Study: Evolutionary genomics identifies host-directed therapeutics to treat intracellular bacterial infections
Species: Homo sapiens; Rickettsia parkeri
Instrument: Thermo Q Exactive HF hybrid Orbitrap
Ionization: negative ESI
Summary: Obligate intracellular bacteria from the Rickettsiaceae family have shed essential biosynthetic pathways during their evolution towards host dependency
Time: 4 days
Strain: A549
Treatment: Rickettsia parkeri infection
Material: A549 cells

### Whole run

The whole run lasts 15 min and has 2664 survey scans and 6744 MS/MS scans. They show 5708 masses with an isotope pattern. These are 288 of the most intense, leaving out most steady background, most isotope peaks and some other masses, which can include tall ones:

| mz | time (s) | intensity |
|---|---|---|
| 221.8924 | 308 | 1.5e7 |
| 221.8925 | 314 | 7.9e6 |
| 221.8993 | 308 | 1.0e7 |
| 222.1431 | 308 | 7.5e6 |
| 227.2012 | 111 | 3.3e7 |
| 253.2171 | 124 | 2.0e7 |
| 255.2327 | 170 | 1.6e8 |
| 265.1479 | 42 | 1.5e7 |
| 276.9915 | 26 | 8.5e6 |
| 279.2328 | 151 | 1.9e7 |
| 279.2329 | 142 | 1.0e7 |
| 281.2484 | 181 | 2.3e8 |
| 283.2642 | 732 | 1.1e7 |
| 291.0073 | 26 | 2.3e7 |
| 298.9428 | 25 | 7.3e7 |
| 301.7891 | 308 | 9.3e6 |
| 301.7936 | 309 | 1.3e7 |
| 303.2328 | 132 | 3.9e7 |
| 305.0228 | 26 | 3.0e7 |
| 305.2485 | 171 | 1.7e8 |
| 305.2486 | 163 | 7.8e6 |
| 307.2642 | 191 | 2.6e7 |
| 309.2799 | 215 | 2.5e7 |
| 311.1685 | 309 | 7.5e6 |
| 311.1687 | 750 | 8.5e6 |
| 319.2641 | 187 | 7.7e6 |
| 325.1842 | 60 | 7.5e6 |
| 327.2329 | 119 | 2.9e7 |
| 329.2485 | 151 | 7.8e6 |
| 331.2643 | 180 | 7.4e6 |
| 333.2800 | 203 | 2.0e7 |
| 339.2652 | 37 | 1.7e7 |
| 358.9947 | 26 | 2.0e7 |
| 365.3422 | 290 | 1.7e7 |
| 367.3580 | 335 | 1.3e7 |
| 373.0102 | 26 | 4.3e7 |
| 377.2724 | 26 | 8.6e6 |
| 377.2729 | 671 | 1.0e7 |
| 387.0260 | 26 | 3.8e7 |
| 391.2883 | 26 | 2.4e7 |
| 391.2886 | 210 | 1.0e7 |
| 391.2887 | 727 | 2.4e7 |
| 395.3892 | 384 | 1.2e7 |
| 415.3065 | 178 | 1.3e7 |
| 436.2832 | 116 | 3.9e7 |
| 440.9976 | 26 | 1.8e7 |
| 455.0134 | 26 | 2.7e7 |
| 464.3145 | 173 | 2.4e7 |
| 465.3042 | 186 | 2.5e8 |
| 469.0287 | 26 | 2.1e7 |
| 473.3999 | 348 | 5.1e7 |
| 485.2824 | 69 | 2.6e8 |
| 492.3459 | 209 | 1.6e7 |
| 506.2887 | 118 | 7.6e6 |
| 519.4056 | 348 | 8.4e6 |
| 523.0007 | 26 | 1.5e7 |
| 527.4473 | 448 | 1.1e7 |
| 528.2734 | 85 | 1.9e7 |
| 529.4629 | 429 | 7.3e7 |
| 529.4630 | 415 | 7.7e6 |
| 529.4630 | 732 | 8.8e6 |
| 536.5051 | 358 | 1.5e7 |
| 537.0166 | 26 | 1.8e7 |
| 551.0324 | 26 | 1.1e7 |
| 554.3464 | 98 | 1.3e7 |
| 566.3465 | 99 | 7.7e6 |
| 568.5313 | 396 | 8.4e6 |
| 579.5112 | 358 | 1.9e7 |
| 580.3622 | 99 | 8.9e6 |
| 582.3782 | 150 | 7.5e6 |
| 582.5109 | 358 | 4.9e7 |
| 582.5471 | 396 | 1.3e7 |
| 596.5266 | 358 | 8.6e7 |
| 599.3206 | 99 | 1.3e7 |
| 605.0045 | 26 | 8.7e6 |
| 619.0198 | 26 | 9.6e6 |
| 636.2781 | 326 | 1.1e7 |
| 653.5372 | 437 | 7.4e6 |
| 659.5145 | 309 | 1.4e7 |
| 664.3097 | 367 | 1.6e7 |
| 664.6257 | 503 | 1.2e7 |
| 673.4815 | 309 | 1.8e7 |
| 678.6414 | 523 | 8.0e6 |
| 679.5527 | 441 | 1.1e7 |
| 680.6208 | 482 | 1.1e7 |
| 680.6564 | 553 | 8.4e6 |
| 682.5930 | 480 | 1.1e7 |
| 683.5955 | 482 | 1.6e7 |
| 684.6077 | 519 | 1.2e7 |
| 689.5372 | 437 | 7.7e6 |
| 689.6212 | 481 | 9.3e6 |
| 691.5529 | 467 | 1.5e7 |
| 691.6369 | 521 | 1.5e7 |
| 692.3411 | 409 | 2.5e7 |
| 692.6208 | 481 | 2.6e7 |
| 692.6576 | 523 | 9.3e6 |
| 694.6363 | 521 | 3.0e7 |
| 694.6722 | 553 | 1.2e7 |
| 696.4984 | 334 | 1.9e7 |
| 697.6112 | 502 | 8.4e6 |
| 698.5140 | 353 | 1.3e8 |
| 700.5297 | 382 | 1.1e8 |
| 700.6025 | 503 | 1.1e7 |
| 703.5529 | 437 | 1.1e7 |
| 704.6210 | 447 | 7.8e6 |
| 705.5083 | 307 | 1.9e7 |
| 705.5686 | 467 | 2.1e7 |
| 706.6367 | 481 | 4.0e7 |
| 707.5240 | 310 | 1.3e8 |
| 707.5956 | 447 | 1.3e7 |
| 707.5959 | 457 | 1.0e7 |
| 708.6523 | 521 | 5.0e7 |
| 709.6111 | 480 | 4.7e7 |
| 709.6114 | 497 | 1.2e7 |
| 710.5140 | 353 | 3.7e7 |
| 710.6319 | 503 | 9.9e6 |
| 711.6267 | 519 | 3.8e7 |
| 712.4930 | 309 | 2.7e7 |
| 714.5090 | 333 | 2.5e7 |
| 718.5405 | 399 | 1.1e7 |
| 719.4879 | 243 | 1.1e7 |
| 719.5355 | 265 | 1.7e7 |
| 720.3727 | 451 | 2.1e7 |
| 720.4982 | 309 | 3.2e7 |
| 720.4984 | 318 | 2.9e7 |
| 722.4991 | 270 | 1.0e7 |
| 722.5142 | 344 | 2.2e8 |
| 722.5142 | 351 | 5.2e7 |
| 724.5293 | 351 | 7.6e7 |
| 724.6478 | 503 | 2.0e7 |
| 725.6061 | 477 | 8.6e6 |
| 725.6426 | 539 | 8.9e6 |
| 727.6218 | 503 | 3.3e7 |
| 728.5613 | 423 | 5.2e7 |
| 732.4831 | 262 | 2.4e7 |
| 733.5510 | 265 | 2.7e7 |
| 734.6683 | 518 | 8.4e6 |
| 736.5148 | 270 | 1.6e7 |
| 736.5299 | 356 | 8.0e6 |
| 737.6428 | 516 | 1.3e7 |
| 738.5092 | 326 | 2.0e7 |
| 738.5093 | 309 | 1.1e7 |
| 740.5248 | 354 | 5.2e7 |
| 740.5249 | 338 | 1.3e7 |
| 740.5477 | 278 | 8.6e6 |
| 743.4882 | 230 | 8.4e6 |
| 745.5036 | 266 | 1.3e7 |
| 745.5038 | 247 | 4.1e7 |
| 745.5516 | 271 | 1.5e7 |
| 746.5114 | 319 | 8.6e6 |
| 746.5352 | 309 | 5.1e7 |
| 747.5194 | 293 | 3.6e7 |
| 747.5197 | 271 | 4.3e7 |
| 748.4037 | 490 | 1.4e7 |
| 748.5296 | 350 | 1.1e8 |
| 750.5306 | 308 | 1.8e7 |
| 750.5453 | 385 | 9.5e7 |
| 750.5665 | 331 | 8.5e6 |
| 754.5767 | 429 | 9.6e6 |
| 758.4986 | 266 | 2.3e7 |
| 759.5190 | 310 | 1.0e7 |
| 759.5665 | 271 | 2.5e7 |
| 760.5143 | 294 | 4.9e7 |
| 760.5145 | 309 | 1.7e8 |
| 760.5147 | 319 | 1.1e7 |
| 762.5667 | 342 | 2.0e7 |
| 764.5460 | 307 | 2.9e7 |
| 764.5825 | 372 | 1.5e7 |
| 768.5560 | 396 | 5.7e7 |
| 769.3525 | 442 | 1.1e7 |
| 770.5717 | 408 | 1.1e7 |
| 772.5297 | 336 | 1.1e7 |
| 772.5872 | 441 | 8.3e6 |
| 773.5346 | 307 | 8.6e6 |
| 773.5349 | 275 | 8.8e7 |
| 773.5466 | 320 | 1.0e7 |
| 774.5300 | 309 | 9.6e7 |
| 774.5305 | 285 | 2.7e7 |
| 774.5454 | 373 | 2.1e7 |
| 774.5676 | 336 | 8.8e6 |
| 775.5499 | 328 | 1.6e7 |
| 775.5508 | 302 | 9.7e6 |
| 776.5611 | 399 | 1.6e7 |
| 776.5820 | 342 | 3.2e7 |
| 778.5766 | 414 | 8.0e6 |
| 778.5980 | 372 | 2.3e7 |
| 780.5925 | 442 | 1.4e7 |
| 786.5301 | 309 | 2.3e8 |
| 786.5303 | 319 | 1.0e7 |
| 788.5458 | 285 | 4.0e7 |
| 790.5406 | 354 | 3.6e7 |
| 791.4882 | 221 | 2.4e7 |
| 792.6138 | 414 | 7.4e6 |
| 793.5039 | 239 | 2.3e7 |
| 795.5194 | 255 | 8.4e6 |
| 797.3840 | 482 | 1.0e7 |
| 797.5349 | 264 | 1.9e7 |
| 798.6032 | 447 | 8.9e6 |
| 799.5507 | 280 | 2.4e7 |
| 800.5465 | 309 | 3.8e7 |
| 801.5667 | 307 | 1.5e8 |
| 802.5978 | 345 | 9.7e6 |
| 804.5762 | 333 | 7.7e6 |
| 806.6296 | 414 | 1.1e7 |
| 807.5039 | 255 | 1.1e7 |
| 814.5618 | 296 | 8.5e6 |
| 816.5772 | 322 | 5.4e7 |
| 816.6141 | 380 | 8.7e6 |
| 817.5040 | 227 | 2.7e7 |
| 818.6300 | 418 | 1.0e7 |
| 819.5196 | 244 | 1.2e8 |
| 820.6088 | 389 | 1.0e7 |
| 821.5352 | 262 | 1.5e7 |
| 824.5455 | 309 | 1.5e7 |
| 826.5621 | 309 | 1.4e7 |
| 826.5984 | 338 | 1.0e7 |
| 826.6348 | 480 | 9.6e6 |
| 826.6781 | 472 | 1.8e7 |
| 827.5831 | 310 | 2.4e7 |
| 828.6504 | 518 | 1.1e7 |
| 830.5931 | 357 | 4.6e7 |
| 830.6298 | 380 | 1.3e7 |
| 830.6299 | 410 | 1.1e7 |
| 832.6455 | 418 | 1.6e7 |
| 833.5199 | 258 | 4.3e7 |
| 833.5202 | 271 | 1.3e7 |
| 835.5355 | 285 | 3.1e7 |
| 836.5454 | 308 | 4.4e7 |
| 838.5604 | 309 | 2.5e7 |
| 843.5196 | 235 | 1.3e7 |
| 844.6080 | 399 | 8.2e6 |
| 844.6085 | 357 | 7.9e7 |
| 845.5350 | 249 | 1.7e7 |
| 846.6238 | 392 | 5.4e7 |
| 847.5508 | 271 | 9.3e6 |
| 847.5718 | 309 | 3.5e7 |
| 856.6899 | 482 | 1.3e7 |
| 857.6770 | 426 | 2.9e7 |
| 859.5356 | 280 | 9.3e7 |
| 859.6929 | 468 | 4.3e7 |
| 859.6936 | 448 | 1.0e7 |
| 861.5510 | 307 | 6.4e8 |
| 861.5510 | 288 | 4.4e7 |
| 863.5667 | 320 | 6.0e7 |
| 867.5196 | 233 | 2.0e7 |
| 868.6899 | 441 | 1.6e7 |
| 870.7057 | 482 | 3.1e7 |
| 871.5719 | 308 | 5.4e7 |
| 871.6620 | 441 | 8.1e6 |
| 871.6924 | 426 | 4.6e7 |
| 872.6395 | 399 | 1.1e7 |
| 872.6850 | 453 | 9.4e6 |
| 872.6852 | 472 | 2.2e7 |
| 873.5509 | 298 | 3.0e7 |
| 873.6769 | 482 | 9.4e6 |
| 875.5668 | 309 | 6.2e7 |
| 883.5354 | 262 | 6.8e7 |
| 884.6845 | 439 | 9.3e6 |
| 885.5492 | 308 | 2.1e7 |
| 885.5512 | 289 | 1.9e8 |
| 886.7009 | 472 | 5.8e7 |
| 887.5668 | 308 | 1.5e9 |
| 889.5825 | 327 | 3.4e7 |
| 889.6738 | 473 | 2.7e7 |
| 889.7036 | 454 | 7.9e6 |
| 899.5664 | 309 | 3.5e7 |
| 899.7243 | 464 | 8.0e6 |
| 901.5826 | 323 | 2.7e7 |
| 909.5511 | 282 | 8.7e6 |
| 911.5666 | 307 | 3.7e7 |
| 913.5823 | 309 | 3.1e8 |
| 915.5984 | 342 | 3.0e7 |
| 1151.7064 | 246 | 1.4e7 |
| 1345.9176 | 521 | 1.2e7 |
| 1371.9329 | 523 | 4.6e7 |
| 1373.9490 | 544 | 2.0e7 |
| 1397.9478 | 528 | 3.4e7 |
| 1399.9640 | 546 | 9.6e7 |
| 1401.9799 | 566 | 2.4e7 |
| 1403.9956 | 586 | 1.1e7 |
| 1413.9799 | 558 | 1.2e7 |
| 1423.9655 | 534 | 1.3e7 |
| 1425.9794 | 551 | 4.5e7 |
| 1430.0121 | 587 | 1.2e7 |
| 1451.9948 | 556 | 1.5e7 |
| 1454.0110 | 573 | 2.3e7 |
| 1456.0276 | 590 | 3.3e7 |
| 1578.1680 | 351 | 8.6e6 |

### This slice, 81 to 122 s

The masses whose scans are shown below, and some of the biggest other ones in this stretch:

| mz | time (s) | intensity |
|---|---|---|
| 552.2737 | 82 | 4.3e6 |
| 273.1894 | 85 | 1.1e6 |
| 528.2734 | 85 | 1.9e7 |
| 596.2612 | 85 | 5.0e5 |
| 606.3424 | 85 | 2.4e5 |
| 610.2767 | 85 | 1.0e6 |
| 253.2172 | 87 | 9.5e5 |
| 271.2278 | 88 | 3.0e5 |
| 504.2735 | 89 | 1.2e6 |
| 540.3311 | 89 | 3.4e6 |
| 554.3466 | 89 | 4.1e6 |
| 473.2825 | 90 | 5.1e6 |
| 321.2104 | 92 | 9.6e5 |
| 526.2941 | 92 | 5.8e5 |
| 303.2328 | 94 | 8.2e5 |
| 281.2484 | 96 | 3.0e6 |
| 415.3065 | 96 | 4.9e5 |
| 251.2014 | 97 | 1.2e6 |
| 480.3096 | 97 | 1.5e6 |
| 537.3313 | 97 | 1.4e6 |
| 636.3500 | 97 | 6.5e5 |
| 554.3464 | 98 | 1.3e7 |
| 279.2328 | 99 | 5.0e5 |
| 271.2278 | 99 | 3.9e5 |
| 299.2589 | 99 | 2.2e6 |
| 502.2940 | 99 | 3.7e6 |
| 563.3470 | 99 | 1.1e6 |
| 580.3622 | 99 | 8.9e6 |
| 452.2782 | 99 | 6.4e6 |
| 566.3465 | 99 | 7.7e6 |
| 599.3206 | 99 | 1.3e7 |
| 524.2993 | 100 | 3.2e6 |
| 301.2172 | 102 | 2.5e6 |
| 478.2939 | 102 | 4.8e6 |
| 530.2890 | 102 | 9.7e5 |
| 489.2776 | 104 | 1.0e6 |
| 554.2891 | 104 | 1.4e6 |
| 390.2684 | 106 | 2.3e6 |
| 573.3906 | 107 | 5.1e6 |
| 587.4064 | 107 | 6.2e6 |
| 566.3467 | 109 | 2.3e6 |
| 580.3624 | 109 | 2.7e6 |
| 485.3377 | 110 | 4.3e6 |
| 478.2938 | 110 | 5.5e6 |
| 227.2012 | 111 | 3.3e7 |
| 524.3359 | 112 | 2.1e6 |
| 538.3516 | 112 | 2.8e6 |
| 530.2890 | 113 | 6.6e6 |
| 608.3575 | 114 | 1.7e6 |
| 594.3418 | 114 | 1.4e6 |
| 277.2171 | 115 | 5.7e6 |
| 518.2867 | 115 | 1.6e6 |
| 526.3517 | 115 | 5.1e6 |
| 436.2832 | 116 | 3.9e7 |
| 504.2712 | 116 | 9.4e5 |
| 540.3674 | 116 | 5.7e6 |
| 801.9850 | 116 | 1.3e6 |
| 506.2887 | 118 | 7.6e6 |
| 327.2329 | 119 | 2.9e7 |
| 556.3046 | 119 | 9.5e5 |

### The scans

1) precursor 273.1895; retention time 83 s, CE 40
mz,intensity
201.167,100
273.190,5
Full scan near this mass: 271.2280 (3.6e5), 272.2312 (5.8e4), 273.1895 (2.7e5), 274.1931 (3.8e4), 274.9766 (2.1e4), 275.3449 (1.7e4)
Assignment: Ion C15H29O2S-, likely [M-H]- of C15H30O2S; structure open. (p = 0.71).
Chance of each structure for C15H30O2S [M-H]-:
  3-dodecylsulfanylpropanoic acid, CCCCCCCCCCCCSCCC(=O)O 0.39
  something else 0.61
Annotated peaks:
  201.167 C12H25S- loss of C3H4O2
  273.190 precursor

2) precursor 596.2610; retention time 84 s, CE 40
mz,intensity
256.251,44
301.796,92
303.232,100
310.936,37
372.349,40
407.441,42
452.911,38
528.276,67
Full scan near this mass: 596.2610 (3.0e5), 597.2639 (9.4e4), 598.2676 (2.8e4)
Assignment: Ion formula probably C27H44NNaO10P-. Another ion of the same compound would help confirm this. Some main peaks are unassigned, so the spectrum may be mixed.

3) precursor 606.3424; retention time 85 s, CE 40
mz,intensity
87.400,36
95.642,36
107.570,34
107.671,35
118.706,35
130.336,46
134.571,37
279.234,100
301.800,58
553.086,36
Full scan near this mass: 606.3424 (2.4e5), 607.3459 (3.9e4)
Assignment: Ion C29H53NO10P-, likely [M+HCOO]- of C28H52NO8P; structure open. Some main peaks are unassigned, so the spectrum may be mixed.

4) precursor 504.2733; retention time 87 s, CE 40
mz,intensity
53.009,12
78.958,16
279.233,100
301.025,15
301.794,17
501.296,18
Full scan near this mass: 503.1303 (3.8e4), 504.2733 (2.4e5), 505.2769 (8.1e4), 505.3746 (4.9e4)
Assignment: Ranked ion formulas (unconfirmed): C24H43NO8P-, score 0.13.

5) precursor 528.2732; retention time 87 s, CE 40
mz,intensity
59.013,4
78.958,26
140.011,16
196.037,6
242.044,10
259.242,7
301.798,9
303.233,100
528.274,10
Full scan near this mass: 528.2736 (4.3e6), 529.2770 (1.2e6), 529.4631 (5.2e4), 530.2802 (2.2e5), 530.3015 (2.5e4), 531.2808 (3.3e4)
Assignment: Ion C26H43NO8P-, likely [M-H]- of C26H44NO8P; structure open. (p = 0.85).
Chance of each structure for C26H44NO8P [M-H]-:
  CCCCCC=CCC=CCC=CCC=CCCCC(=O)OC(COC=O)COP(=O)(O)OCCN (in silico) 0.12
  CCCCCC=CCC=CCC=CCC=CCCCC(=O)OCC(COP(=O)(O)OCCN)OC=O (in silico) 0.06
  something else 0.82
Annotated peaks:
  140.011 C2H7NO4P-
  196.037 C5H11NO5P-
  242.044 C6H13NO7P-
  259.242 C19H31-
  303.233 C20H31O2-
  528.274 precursor

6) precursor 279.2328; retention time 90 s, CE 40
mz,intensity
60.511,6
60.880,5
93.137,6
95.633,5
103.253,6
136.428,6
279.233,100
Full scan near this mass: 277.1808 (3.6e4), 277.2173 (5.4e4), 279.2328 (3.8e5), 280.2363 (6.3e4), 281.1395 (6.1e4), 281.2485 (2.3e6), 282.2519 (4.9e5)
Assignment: Ion formula probably C18H31O2-. A better scan would help confirm this.

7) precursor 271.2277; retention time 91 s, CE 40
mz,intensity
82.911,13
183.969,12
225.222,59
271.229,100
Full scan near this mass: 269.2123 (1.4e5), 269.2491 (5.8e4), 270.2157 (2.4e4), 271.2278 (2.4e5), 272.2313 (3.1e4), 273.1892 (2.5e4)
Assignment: Ion formula C16H31O3-; adduct and structure open. (p = 0.92). Likely class: Fatty Acyls.
Annotated peaks:
  225.222 C15H29O- loss of CH2O2
  271.229 precursor

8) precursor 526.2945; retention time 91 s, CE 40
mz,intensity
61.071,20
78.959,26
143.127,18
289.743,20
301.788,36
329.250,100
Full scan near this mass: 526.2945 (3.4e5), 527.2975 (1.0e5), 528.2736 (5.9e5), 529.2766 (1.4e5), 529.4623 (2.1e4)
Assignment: Tentatively the lipid LPE 22:5 (C27H46NO7P, [M-H]-). (p = 0.59).
Annotated peaks:
  78.959 O3P-

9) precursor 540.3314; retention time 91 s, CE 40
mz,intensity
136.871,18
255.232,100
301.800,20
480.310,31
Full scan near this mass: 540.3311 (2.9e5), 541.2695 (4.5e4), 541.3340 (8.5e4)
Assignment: [M+HCOO]- of LPC 16:0, C24H50NO7P. (p = 0.92).
Annotated peaks:
  255.232 C16H31O2-
  480.310 C23H47NO7P- loss of C2H4O2

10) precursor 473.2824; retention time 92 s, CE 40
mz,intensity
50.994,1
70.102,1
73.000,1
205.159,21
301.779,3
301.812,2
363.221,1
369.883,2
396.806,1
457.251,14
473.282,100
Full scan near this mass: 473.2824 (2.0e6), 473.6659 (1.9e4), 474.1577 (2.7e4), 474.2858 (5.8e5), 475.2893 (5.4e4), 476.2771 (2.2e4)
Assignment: Ion formula probably C28H42O4P-. A better scan would help confirm this. (p = 0.83).
Chance of each structure for C28H43O4P [M-H]-:
  CC(C)(C)CC(C)(C)c1ccc(OP(=O)(O)Oc2ccc(C(C)(C)CC(C)(C)C)cc2)cc1 0.25
  bis(4-octylphenyl) hydrogen phosphate, CCCCCCCCc1ccc(OP(=O)(O)Oc2ccc(CCCCCCCC)cc2)cc1 0.07
  bis(2,4-ditert-butylphenyl) hydrogen phosphate, CC(C)(C)c1ccc(OP(=O)(O)Oc2ccc(C(C)(C)C)cc2C(C)(C)C)c(C(C)(C)C)c1 0.05
  bis(2,3-dibutylphenyl) hydrogen phosphate, CCCCc1cccc(OP(=O)(O)Oc2cccc(CCCC)c2CCCC)c1CCCC 0.04
  something else 0.59
Annotated peaks:
  205.159 C14H21O-
  457.251 C27H38O4P- loss of CH4
  473.282 precursor

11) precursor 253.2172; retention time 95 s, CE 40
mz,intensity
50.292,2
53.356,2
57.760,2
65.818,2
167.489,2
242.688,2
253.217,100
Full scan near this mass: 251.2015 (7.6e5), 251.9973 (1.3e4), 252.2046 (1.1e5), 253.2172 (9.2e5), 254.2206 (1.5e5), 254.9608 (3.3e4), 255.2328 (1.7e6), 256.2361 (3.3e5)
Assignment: Ion formula probably C16H29O2-. A better scan would help confirm this.

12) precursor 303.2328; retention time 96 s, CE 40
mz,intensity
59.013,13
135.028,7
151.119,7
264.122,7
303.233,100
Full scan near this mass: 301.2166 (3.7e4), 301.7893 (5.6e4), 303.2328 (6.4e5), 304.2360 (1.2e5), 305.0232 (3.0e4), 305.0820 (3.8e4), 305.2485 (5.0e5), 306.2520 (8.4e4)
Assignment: Ion formula C20H31O2-; adduct and structure open. A better scan would help confirm this.

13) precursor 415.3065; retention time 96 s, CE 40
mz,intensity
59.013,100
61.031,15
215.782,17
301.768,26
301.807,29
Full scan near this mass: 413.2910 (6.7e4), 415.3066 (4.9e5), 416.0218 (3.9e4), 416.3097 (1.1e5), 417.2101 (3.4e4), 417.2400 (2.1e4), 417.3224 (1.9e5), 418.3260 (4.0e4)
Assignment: Ion formula probably C23H43O6-. A better scan would help confirm this.

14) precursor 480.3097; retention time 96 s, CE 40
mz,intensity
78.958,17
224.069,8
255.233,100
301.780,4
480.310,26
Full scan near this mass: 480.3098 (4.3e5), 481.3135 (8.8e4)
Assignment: Ion C23H47NO7P-, likely [M-H]- of C23H48NO7P; structure open. (p = 0.98). Likely class: Glycerophospholipids.
Annotated peaks:
  224.069 C7H15NO5P-
  255.233 C16H31O2-
  480.310 precursor

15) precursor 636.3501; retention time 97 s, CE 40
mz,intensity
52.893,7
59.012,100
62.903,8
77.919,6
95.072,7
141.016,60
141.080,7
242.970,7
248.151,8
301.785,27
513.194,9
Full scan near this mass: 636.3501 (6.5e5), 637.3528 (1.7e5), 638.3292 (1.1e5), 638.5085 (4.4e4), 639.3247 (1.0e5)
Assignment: Ion formula probably C30H55NO11P-. Another ion of the same compound would help confirm this.

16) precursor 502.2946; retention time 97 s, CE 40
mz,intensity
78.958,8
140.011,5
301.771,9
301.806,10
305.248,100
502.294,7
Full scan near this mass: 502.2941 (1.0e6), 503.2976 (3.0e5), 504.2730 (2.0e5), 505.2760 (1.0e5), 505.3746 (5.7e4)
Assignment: [M-H]- of LPE 20:3, C25H46NO7P (rule-based lipid annotation). The chain is known only by its carbons and double bonds.
Annotated peaks:
  140.011 C2H7NO4P-
  305.248 C20H33O2-
  502.294 precursor

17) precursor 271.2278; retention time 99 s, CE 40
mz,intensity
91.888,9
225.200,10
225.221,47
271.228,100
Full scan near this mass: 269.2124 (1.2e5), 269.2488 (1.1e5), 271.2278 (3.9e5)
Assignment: Ion formula C16H31O3-; adduct and structure open. A better scan would help confirm this.

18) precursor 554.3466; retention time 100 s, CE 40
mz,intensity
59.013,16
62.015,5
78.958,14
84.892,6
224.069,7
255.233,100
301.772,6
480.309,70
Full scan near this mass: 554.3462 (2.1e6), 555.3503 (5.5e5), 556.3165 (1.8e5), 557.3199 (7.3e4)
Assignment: Probably LPC 16:0, C24H50NO7P, as [M+CH3COO]-. (p = 0.75).
Annotated peaks:
  59.013 C2H3O2-
  78.958 O3P-
  224.069 C7H15NO5P-
  255.233 C16H31O2-
  480.309 C23H47NO7P- loss of C3H6O2

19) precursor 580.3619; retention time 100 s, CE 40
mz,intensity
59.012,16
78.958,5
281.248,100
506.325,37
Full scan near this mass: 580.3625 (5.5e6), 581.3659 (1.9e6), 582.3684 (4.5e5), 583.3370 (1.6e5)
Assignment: Tentatively the lipid LPC 18:1 (C26H52NO7P, [M+CH3COO]-). (p = 0.57).
Annotated peaks:
  281.248 C18H33O2-
  506.325 C25H49NO7P- loss of C3H6O2

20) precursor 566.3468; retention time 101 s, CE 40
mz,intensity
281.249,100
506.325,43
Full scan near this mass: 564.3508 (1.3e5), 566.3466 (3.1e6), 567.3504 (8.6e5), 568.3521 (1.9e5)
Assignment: Appears at about the same time as scan 19, and together they fit one molecule, C26H52NO7P, as [M+CH3COO]- there and [M+HCOO]- here. lysophosphatidylcholine; LPC 18:1; C26H52NO7P; [M+HCOO]-.
Annotated peaks:
  281.249 C18H33O2-
  506.325 C25H49NO7P- loss of C2H4O2

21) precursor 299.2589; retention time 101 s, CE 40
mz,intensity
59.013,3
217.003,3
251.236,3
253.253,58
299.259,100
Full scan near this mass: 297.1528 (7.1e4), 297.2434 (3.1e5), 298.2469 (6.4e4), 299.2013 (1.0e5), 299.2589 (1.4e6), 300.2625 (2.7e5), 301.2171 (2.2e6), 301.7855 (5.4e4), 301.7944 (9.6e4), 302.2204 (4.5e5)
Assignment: Ion formula C18H35O3-; adduct and structure open. (p = 1.00). Likely class: Fatty Acyls.
Annotated peaks:
  253.253 C17H33O- loss of CH2O2
  299.259 precursor

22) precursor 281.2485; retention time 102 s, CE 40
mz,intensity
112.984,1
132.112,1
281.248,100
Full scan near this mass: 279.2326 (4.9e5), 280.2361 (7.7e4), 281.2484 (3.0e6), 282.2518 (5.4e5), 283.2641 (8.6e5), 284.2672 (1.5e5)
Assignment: Ion formula probably C18H33O2-. A better scan would help confirm this.

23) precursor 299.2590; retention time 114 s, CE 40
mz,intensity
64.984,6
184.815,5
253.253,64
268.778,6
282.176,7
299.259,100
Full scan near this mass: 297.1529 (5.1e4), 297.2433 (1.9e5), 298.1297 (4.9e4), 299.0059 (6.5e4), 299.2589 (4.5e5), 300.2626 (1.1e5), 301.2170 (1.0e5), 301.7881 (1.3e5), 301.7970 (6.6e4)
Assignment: Ion formula probably C18H35O3-. (p = 0.52).
Annotated peaks:
  253.253 C17H33O- loss of CH2O2
  299.259 precursor

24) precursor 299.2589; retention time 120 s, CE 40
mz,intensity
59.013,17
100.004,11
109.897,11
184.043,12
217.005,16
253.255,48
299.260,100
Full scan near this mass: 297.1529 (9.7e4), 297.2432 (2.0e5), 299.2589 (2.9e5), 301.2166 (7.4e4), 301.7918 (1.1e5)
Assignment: Ion formula probably C18H35O3-.

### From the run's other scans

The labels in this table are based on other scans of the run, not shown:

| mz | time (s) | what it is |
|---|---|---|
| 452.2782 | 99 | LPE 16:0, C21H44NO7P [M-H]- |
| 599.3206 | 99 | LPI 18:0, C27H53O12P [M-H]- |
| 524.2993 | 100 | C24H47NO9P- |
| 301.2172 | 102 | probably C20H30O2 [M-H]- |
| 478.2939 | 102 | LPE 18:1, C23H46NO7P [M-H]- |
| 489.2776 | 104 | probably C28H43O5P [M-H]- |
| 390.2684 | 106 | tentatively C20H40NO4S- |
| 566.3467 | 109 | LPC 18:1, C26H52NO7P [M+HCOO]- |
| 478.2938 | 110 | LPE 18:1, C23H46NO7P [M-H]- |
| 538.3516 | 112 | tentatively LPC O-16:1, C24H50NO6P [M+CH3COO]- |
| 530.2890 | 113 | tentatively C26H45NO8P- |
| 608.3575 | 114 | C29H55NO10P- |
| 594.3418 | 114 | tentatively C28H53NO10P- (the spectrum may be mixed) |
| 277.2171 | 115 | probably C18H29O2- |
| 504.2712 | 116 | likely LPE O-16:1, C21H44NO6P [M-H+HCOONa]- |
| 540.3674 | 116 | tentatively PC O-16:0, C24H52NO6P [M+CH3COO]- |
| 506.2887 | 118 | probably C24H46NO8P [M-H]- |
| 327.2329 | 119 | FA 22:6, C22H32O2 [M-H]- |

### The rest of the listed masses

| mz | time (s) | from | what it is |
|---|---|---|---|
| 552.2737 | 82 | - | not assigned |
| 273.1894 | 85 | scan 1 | probably C15H30O2S [M-H]- |
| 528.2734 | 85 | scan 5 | probably C26H44NO8P [M-H]- |
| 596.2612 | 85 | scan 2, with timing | probably [M-H+HCOONa]- of the molecule that gives 528.2734 (C26H44NO8P) |
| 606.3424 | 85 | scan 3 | probably C28H52NO8P [M+HCOO]- (the spectrum may be mixed) |
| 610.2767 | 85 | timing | probably [M-H+CH3COONa]- of the molecule that gives 528.2734 (C26H44NO8P) |
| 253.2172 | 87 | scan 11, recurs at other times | tentatively C16H29O2- (perhaps background, or a peak's tail) |
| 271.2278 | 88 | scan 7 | C16H31O3- |
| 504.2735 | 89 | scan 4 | not assigned |
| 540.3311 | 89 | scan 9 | LPC 16:0, C24H50NO7P [M+HCOO]- |
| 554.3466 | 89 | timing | probably [M+CH3COO]- of the molecule that gives 540.3311 (LPC 16:0) |
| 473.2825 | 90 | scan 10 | tentatively C28H42O4P- |
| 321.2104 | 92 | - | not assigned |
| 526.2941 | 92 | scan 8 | tentatively LPE 22:5, C27H46NO7P [M-H]- |
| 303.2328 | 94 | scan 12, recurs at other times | probably C20H31O2- (perhaps background, or a peak's tail) |
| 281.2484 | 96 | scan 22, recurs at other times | tentatively C18H33O2- (perhaps background, or a peak's tail) |
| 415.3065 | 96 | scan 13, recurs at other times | tentatively C23H43O6- (perhaps background, or a peak's tail) |
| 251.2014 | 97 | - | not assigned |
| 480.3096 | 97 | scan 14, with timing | C23H47NO7P-, probably an in-source fragment of the molecule that gives 554.3464 (likely LPC 16:0) |
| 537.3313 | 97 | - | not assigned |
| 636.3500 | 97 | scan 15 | tentatively C30H55NO11P- |
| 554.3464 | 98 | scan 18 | likely LPC 16:0, C24H50NO7P [M+CH3COO]- |
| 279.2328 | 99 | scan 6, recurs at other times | tentatively C18H31O2- (perhaps background, or a peak's tail) |
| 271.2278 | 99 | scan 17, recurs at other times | probably C16H31O3- (perhaps background, or a peak's tail) |
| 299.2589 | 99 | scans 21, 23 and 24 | C18H35O3- |
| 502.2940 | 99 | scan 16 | LPE 20:3, C25H46NO7P [M-H]- |
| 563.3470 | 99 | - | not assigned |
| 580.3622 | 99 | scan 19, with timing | probably [M+CH3COO]- of the molecule that gives 566.3465 (LPC 18:1) |
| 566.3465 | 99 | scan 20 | LPC 18:1, C26H52NO7P [M+HCOO]- |
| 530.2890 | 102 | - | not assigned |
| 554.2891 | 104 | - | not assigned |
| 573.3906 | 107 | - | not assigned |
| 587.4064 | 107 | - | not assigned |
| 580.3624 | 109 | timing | probably [M+CH3COO]- of the molecule that gives 566.3467 (LPC 18:1) |
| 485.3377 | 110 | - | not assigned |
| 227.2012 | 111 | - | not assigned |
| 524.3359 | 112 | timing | probably [M+HCOO]- of the molecule that gives 538.3516 (tentatively LPC O-16:1) |
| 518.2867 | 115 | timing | probably [M-H+CH3COONa]- of the molecule that gives 504.2712 (likely LPE O-16:1) |
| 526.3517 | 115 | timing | probably [M+HCOO]- of the molecule that gives 540.3674 (tentatively PC O-16:0) |
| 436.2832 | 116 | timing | probably [M-H]- of the molecule that gives 504.2712 (likely LPE O-16:1) |
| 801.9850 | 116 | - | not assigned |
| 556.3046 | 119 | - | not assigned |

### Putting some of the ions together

- At 85 s, 3 masses probably come from one molecule, C26H44NO8P: 528.2734 [M-H]-, 596.2612 [M-H+HCOONa]- and 610.2767 [M-H+CH3COONa]-.
- At 89 s, 2 masses probably come from one molecule, LPC 16:0 (C24H50NO7P): 540.3311 [M+HCOO]- and 554.3466 [M+CH3COO]-.
- At 98 s, 2 masses probably come from one molecule, likely LPC 16:0 (C24H50NO7P): 554.3464 [M+CH3COO]- and 480.3096 fragment.
- At 99 s, 2 masses probably come from one molecule, LPC 18:1 (C26H52NO7P): 566.3465 [M+HCOO]- and 580.3622 [M+CH3COO]-.
- At 109 s, 2 masses probably come from one molecule, LPC 18:1 (C26H52NO7P): 566.3467 [M+HCOO]- and 580.3624 [M+CH3COO]-.
- At 112 s, 2 masses probably come from one molecule, tentatively LPC O-16:1 (C24H50NO6P): 538.3516 [M+CH3COO]- and 524.3359 [M+HCOO]-.
- At 116 s, 3 masses probably come from one molecule, likely LPE O-16:1 (C21H44NO6P): 504.2712 [M-H+HCOONa]-, 436.2832 [M-H]- and 518.2867 [M-H+CH3COONa]-.
- At 116 s, 2 masses probably come from one molecule, tentatively PC O-16:0 (C24H52NO6P): 540.3674 [M+CH3COO]- and 526.3517 [M+HCOO]-.